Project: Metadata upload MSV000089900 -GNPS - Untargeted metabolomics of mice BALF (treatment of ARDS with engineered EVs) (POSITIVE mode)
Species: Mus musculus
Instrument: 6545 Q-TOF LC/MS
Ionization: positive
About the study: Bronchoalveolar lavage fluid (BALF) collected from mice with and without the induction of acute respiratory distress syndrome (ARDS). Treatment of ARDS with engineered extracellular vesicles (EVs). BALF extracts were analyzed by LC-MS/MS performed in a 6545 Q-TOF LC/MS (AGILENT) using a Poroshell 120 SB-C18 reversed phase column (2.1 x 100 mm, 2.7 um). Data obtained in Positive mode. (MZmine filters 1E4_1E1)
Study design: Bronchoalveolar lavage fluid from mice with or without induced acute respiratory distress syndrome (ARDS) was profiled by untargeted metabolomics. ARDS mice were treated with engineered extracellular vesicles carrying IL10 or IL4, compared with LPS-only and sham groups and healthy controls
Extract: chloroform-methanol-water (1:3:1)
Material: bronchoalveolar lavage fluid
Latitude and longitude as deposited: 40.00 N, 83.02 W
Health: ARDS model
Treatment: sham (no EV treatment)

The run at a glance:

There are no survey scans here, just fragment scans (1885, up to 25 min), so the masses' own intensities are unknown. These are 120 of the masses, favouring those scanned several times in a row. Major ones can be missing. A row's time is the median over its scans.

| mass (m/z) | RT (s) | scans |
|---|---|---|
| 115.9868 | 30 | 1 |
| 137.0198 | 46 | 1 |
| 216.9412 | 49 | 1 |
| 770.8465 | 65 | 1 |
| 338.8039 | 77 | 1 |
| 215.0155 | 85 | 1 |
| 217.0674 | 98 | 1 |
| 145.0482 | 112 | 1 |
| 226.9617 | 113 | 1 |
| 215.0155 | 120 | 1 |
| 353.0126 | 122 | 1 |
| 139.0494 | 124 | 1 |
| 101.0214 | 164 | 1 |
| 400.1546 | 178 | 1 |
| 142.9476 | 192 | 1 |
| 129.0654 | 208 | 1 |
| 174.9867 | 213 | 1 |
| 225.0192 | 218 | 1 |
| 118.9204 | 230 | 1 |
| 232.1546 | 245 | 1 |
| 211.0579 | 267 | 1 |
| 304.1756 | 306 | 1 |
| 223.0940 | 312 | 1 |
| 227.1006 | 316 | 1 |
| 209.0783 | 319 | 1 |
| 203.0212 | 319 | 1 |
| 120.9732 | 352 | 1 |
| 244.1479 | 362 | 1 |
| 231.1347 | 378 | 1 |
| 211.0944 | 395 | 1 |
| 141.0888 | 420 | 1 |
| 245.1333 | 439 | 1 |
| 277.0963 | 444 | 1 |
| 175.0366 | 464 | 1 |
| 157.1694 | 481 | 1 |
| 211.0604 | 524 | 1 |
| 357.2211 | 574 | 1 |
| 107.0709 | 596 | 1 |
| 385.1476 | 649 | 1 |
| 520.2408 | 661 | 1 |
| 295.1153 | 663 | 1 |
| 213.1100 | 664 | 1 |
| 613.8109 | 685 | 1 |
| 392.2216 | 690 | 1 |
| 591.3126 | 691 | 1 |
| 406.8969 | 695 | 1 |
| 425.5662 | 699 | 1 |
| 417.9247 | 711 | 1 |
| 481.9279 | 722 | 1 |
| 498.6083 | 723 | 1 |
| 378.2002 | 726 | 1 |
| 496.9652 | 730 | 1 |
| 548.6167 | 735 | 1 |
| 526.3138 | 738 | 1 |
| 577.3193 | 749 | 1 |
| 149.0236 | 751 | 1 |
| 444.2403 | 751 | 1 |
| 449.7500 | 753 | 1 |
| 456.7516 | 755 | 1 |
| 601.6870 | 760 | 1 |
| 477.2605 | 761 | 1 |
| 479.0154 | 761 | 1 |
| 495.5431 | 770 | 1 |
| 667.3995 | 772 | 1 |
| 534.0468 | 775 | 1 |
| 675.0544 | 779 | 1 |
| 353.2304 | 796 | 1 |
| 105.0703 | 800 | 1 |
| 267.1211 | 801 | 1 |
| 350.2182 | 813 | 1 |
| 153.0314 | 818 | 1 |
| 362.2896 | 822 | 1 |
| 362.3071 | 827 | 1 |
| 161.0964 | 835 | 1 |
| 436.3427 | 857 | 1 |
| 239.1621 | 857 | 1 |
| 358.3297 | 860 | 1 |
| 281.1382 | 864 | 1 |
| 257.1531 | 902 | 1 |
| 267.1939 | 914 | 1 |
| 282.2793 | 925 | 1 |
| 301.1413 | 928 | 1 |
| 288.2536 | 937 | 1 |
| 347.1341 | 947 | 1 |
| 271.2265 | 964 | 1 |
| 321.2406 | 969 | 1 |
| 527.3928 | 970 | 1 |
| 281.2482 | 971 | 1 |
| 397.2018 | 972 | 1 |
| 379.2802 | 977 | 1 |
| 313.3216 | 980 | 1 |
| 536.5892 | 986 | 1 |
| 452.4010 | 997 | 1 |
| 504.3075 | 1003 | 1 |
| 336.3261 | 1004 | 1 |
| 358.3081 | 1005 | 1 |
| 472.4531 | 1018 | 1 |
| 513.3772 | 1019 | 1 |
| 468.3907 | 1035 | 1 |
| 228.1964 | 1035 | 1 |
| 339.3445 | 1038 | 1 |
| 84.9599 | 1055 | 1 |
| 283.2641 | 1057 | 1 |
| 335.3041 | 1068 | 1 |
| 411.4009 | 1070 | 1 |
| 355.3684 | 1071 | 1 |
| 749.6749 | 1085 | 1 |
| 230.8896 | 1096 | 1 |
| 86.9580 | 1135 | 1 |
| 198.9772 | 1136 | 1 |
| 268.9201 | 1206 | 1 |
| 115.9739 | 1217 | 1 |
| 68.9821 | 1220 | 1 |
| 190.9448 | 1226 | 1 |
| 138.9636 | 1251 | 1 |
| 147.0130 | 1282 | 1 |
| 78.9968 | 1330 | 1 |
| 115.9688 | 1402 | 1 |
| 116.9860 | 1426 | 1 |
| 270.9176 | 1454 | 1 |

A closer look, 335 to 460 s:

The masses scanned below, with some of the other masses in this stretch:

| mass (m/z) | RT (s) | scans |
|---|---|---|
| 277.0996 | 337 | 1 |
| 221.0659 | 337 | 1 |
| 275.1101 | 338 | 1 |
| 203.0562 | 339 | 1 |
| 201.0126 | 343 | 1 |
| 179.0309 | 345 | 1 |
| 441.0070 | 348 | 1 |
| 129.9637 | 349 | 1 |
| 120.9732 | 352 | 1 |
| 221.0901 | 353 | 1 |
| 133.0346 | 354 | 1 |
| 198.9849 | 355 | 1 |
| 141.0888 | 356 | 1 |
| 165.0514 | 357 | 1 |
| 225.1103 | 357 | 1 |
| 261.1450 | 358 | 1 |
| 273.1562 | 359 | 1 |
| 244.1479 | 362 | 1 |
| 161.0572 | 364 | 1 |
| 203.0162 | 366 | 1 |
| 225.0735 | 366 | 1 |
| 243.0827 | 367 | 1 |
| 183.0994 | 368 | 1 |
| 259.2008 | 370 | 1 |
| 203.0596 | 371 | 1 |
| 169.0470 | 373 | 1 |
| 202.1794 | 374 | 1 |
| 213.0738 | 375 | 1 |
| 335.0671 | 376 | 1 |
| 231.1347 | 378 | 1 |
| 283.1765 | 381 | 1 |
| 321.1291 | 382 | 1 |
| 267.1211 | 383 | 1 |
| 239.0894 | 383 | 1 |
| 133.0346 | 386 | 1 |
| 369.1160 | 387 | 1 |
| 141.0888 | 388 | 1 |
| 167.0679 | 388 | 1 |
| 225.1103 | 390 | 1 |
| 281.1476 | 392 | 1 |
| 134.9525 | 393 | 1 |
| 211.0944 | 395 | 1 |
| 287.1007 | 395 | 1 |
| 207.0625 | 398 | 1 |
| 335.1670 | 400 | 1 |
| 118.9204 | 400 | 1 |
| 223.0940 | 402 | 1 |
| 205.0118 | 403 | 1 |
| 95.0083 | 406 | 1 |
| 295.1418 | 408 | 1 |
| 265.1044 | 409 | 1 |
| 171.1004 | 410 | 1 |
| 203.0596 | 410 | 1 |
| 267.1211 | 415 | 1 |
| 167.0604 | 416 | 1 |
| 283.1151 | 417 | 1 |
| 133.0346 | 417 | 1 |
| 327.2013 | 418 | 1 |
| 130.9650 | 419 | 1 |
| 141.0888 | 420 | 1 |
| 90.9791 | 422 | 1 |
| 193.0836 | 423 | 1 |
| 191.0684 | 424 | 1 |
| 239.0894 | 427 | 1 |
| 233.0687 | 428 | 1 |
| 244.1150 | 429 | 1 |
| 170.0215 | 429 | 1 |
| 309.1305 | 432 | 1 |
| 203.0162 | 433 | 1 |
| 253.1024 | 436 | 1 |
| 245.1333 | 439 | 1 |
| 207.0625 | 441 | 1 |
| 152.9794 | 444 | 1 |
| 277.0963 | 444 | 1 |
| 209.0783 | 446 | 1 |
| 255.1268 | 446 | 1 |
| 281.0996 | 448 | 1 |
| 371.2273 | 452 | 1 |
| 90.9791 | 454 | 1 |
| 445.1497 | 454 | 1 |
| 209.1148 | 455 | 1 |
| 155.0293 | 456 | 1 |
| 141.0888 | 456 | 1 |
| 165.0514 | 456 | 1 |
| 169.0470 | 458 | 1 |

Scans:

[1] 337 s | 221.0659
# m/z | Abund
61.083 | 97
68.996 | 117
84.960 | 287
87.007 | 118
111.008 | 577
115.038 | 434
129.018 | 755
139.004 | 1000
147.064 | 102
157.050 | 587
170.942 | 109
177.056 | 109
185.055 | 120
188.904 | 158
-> Ion C8H13O7+, likely [M+H]+ of C8H12O7; structure open. Likely class: Carboxylic acids and derivatives.
Peak formulas, by exact mass:
- 68.996: C3HO2+
- 87.007: C3H3O3+
- 111.008: C5H3O3+
- 115.038: C5H7O3+
- 129.018: C5H5O4+ (C3H8O3 lost)
- 147.064: C6H11O4+ (C2H2O3 lost)
- 157.050: C7H9O4+ (CH2O2 + H2O lost)
Structure candidates for C8H12O7 [M+H]+, most likely first:
- 2-(2-ethoxy-2-oxoethyl)-2-hydroxybutanedioic acid, CCOC(=O)CC(O)(CC(=O)O)C(=O)O: 0.40
- Citronensauredimethylester, COC(=O)CC(O)(CC(=O)OC)C(=O)O: 0.04
- 3-ethoxycarbonyl-3-hydroxypentanedioic acid, CCOC(=O)C(O)(CC(=O)O)CC(=O)O: 0.03
- none of these: 0.53

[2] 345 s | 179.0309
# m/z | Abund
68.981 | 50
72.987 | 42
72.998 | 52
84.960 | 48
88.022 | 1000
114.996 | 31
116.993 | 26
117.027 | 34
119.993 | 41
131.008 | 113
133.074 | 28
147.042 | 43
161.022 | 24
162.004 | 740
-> Tentative composition C5H11N2OS2+.
Peak formulas, by exact mass:
- 88.022: C3H6NS+ (C2H5NOS lost)
- 119.993: C3H6NS2+ (C2H5NO lost)
- 162.004: C5H8NOS2+ (NH3 lost)
Structure candidates for C5H10N2OS2 [M+H]+, most likely first:
- (2-amino-2-oxoethyl) N,N-dimethylcarbamodithioate, CN(C)C(=S)SCC(N)=O: 0.19
- none of these: 0.81

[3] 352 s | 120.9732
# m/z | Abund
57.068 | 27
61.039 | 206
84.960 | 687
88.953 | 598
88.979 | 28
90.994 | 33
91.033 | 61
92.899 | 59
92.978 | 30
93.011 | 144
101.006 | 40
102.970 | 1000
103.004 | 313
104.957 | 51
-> Likely inorganic or metal-containing ion.

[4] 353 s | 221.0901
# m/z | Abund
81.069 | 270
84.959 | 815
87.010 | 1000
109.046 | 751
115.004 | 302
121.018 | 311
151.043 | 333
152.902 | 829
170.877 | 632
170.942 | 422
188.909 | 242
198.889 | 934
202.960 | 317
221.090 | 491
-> Formula: undetermined. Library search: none.

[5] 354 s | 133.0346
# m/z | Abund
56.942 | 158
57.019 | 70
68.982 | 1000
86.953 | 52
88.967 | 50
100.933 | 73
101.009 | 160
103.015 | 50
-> Probably not a sample metabolite as such: magnesium adduct ion, MgC3H9O4+.

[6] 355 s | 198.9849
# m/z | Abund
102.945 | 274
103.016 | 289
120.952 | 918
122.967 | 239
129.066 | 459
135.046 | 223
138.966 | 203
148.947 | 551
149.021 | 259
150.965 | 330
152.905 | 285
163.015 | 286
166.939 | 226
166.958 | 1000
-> Likely inorganic or metal-containing ion. A better scan would help confirm this.

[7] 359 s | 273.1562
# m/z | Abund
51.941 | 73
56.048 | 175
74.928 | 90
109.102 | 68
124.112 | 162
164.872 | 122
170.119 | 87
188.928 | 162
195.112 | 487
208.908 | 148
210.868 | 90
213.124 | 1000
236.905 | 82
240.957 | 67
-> Ranked ion formulas (unconfirmed): C16H21N2O2+, score 0.11. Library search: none.

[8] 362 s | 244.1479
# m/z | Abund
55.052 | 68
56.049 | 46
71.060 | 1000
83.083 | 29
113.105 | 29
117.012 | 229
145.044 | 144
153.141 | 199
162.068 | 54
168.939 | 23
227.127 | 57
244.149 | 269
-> Ranked ion formulas (unconfirmed): C11H22N3OS+, score 0.63. If right, neutral C11H21N3OS, [M+H]+. Under C11H22N3OS+: fragments: 162.068 C5H12N3OS+, 145.044 C5H9N2OS+, 117.012 C3H5N2OS+, 71.060 C3H7N2+, 56.049 C3H6N+, 55.052 C4H7+. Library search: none.

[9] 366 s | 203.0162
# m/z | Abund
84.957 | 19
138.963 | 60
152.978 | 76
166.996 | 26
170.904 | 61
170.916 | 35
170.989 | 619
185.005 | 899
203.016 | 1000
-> Ion C5H8NaO7+, likely [M+Na]+ of C5H8O7; structure open.
Peak formulas, by exact mass:
- 170.989: C4H4NaO6+ (CH4O lost)
- 185.005: C5H6NaO6+ (H2O lost)
- 203.016: C5H8NaO7+ precursor
Structure candidates for C5H8O7 [M+Na]+, most likely first:
- COC(O)(C(=O)O)C(O)C(=O)O (in silico): 0.13
- COC(=O)C(O)C(O)(O)C(=O)O (in silico): 0.06
- none of these: 0.81

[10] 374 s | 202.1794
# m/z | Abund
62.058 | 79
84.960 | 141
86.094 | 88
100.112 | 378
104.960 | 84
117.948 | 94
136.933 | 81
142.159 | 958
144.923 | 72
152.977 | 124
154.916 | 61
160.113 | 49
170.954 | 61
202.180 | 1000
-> Ion C11H24NO2+, likely [M+H]+ of C11H23NO2; structure open. Likely class: Carboxylic acids and derivatives.
Peak formulas, by exact mass:
- 86.094: C5H12N+
- 100.112: C6H14N+
- 142.159: C9H20N+ (C2H4O2 lost)
- 202.180: C11H24NO2+ precursor

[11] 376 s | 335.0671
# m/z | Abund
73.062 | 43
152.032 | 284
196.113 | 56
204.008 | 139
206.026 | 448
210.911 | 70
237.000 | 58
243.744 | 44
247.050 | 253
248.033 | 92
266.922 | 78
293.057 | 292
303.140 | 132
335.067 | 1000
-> Tentatively Acetaminophen mercapturate, CC(=O)Nc1ccc(O)c(SCC(NC(C)=O)C(=O)O)c1 (C13H16N2O5S, [M+Na]+). Likely class: Carboxylic acids and derivatives.
Peak formulas, by exact mass:
- 293.057: C11H14N2NaO4S+ (C2H2O lost)
- 335.067: C13H16N2NaO5S+ precursor
Structure candidates for C13H16N2O5S [M+Na]+, most likely first:
- Acetaminophen mercapturate, CC(=O)Nc1ccc(O)c(SCC(NC(C)=O)C(=O)O)c1: 0.70
- none of these: 0.30

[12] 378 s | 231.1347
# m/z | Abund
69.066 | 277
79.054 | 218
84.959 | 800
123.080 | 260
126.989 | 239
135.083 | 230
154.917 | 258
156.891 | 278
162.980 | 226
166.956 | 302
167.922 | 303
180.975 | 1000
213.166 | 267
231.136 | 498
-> Formula: undetermined. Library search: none.

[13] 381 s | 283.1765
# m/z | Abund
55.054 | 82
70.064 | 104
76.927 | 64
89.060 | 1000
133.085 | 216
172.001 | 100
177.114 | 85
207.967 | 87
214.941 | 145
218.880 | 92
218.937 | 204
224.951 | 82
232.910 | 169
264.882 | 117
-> Formula: undetermined. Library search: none.

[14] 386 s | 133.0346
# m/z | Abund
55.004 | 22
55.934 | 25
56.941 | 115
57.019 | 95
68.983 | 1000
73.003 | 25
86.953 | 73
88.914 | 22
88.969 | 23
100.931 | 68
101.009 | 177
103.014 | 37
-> Probably not a sample metabolite as such: magnesium adduct ion, MgC3H9O4+.

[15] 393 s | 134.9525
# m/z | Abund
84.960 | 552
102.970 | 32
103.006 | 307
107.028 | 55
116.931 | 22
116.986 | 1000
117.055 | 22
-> Likely inorganic or metal-containing ion.

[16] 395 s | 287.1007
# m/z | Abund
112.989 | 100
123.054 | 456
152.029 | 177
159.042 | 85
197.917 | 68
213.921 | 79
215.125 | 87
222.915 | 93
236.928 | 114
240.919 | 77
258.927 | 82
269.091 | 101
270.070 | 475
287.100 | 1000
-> Tentatively Phenylacetylglutamine, NC(=O)CCC(NC(=O)Cc1ccccc1)C(=O)O (C13H16N2O4, [M+Na]+). Likely class: Carboxylic acids and derivatives.
Peak formulas, by exact mass:
- 159.042: C8H8NaO2+
- 269.091: C13H14N2NaO3+ (H2O lost)
- 270.070: C13H13NNaO4+ (NH3 lost)
- 287.100: C13H16N2NaO4+ precursor
Structure candidates for C13H16N2O4 [M+Na]+, most likely first:
- Phenylacetylglutamine, NC(=O)CCC(NC(=O)Cc1ccccc1)C(=O)O: 0.58
- none of these: 0.42

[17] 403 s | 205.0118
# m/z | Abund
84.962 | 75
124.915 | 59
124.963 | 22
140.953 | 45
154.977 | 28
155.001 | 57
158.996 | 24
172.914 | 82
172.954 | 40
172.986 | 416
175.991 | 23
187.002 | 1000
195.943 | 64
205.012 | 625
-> Likely inorganic or metal-containing ion. A better scan would help confirm this.

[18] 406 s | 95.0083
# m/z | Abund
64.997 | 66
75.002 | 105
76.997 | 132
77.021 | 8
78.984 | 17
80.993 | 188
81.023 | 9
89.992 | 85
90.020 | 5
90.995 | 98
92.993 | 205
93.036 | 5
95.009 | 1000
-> Precursor loses H2O to 76.997, HF to 75.002, CH2O to 64.997. Formula: undetermined. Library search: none.

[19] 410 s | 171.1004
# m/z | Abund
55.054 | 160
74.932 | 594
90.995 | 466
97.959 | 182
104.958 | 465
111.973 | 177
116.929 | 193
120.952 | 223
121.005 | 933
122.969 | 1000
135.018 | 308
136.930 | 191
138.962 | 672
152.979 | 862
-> Formula: undetermined. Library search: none.

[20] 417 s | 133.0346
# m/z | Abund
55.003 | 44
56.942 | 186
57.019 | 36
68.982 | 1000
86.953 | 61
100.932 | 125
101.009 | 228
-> Probably not a sample metabolite as such: magnesium adduct ion, MgC3H9O4+.

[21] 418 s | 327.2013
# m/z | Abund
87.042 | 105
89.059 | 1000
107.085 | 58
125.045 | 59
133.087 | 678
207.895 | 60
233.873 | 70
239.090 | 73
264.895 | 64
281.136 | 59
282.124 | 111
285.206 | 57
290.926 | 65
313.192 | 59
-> Tentatively heptaethylene glycol, OCCOCCOCCOCCOCCOCCOCCO (C14H30O8, [M+H]+). Likely class: Organooxygen compounds.
Peak formulas, by exact mass:
- 87.042: C4H7O2+
- 89.059: C4H9O2+
- 107.085: C8H11+
- 125.045: C3H9O5+
- 133.087: C6H13O3+
Structure candidates for C14H30O8 [M+H]+, most likely first:
- heptaethylene glycol, OCCOCCOCCOCCOCCOCCOCCO: 0.58
- none of these: 0.42

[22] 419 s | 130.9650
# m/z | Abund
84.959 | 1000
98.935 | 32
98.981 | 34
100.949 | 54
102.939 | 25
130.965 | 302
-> Likely inorganic or metal-containing ion.

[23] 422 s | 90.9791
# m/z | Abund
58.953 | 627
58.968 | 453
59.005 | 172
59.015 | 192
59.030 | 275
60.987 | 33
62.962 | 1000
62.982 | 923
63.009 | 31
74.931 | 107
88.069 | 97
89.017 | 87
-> Likely salt cluster ion.

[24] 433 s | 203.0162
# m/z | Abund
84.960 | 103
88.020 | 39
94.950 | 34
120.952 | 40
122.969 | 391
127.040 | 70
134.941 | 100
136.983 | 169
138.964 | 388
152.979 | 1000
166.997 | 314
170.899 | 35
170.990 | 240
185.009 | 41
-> Likely inorganic or metal-containing ion.

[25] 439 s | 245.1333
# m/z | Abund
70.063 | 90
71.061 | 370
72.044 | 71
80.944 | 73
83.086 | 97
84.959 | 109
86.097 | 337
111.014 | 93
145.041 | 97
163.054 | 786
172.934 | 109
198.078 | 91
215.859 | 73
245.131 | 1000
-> Formula: undetermined. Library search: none.

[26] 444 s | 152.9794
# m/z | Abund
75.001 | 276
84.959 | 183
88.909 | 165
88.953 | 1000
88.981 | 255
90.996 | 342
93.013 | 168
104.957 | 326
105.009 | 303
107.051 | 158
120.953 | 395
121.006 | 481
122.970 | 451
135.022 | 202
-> Precursor loses CH2O to 122.970, CH4O to 120.953. Formula: undetermined. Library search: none.

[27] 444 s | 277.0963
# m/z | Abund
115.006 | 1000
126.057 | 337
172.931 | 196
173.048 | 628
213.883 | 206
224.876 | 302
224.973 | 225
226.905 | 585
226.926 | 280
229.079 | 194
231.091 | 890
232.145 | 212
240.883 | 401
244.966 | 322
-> Probably not a sample metabolite as such: calcium adduct ion, CaC10H21O6+. A better scan would help confirm this.

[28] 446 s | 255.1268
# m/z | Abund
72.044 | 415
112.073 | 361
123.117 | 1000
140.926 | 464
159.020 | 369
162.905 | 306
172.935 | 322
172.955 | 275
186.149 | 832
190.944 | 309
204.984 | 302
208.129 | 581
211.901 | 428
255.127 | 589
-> Formula: undetermined. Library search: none.

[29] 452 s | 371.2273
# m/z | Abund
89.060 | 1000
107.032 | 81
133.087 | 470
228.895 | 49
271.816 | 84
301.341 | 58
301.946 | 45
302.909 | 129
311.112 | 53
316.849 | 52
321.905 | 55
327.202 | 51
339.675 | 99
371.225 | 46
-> Tentative composition C16H35O9+. This ion alone may not settle the call.
Peak formulas, by exact mass:
- 89.060: C4H9O2+
- 107.032: C3H7O4+
- 133.087: C6H13O3+
- 327.202: C14H31O8+ (C2H4O lost)
- 371.225: C16H35O9+ precursor

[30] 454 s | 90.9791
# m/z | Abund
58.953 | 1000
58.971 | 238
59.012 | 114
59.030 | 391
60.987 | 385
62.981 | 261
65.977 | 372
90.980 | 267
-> Likely salt cluster ion.

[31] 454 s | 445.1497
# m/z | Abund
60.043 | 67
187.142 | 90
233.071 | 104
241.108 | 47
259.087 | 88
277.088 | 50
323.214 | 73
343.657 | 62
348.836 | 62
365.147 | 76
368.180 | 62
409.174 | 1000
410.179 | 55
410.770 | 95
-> Precursor loses HCl to 409.174. Formula: undetermined. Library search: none.

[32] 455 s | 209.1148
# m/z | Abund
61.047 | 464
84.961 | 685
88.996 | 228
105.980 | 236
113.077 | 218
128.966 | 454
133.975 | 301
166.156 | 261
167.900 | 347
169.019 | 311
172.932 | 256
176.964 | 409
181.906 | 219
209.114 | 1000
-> Formula: undetermined. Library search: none.

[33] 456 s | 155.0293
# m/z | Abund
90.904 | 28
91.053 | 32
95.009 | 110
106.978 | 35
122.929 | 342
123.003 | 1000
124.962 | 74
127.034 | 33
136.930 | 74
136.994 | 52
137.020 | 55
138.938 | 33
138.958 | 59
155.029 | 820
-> Precursor loses CH4O to 123.003, C2H4O2 to 95.009. Formula: undetermined. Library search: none.

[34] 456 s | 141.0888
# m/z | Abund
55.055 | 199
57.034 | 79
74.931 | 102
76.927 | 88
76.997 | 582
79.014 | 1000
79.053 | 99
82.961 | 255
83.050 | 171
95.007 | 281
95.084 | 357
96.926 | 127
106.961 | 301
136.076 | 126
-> Precursor loses CH2O2 to 95.084. Formula: undetermined. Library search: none.

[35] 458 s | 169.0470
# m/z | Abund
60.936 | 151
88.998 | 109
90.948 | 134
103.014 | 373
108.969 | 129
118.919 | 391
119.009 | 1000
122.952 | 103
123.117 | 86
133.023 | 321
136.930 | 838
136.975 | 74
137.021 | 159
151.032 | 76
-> Tentative composition C6H10NaO4+.

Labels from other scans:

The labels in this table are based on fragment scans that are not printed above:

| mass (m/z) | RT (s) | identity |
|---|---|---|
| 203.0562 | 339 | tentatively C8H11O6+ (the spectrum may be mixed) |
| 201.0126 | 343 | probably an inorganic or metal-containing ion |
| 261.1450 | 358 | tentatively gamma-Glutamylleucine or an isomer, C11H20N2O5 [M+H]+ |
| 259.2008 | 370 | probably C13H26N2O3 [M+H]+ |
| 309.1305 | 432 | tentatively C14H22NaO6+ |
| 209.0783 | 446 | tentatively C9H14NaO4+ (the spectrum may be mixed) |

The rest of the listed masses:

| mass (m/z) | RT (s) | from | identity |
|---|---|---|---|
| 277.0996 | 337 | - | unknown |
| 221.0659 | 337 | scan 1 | probably C8H12O7 [M+H]+ |
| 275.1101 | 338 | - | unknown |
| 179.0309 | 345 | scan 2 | tentatively C5H11N2OS2+ |
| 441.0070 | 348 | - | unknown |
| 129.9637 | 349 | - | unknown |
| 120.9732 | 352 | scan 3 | probably an inorganic or metal-containing ion |
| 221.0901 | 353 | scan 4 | unknown |
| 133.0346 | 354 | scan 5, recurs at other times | probably a magnesium adduct ion (perhaps background, or a peak's tail) |
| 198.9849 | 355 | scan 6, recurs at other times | probably an inorganic or metal-containing ion (perhaps background, or a peak's tail) |
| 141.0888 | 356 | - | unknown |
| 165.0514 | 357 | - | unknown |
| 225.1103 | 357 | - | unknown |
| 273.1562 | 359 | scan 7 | unknown |
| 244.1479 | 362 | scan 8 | unknown |
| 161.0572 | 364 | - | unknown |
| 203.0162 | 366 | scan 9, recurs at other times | probably C5H8O7 [M+Na]+ (perhaps background, or a peak's tail) |
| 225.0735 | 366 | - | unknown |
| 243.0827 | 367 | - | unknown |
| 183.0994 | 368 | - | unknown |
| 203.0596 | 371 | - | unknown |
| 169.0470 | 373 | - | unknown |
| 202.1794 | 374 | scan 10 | probably C11H23NO2 [M+H]+ |
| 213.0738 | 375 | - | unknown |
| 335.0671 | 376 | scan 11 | tentatively Acetaminophen mercapturate, C13H16N2O5S [M+Na]+ |
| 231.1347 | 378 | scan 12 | unknown |
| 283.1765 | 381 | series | probably an ethoxylated polymer, one of a series with steps of C2H4O |
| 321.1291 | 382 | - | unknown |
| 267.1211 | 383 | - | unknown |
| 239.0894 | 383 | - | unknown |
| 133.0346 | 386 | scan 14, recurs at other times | probably a magnesium adduct ion (perhaps background, or a peak's tail) |
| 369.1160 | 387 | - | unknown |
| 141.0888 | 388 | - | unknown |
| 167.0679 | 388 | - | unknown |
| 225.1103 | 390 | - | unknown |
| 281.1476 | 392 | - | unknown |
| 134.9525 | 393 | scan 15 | probably an inorganic or metal-containing ion |
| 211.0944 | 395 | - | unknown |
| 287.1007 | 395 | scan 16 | tentatively Phenylacetylglutamine, C13H16N2O4 [M+Na]+ |
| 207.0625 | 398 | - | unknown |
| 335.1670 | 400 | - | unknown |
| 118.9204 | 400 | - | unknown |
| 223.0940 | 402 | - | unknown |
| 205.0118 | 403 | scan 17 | probably an inorganic or metal-containing ion |
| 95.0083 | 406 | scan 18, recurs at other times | unknown (perhaps background, or a peak's tail) |
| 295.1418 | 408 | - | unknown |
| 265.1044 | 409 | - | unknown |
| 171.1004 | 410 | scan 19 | unknown |
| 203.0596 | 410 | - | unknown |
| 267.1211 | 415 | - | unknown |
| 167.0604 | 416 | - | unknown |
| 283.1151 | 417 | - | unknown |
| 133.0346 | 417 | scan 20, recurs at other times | probably a magnesium adduct ion (perhaps background, or a peak's tail) |
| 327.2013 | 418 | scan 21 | tentatively heptaethylene glycol, C14H30O8 [M+H]+, usually a lab contaminant |
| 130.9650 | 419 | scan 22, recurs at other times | probably an inorganic or metal-containing ion (perhaps background, or a peak's tail) |
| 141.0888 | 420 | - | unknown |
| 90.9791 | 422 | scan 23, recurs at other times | probably a salt cluster ion (perhaps background, or a peak's tail) |
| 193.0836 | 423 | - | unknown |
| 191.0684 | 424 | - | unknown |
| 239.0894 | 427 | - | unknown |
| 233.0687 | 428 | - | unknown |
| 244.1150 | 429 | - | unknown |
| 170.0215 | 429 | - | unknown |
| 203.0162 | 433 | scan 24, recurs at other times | probably an inorganic or metal-containing ion (perhaps background, or a peak's tail) |
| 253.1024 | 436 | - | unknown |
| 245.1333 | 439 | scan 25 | unknown |
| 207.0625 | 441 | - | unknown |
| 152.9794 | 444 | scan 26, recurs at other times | unknown (perhaps background, or a peak's tail) |
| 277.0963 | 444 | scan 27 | probably a calcium adduct ion |
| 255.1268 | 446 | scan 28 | unknown |
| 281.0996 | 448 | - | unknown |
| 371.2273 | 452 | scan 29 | tentatively C16H35O9+, in a PEG-type series, so probably a contaminant |
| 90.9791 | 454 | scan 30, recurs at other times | probably a salt cluster ion (perhaps background, or a peak's tail) |
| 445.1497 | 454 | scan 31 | unknown |
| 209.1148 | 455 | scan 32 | unknown |
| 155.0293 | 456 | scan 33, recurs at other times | unknown (perhaps background, or a peak's tail) |
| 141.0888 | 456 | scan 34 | unknown |
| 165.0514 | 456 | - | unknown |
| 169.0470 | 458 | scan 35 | tentatively C6H10NaO4+ |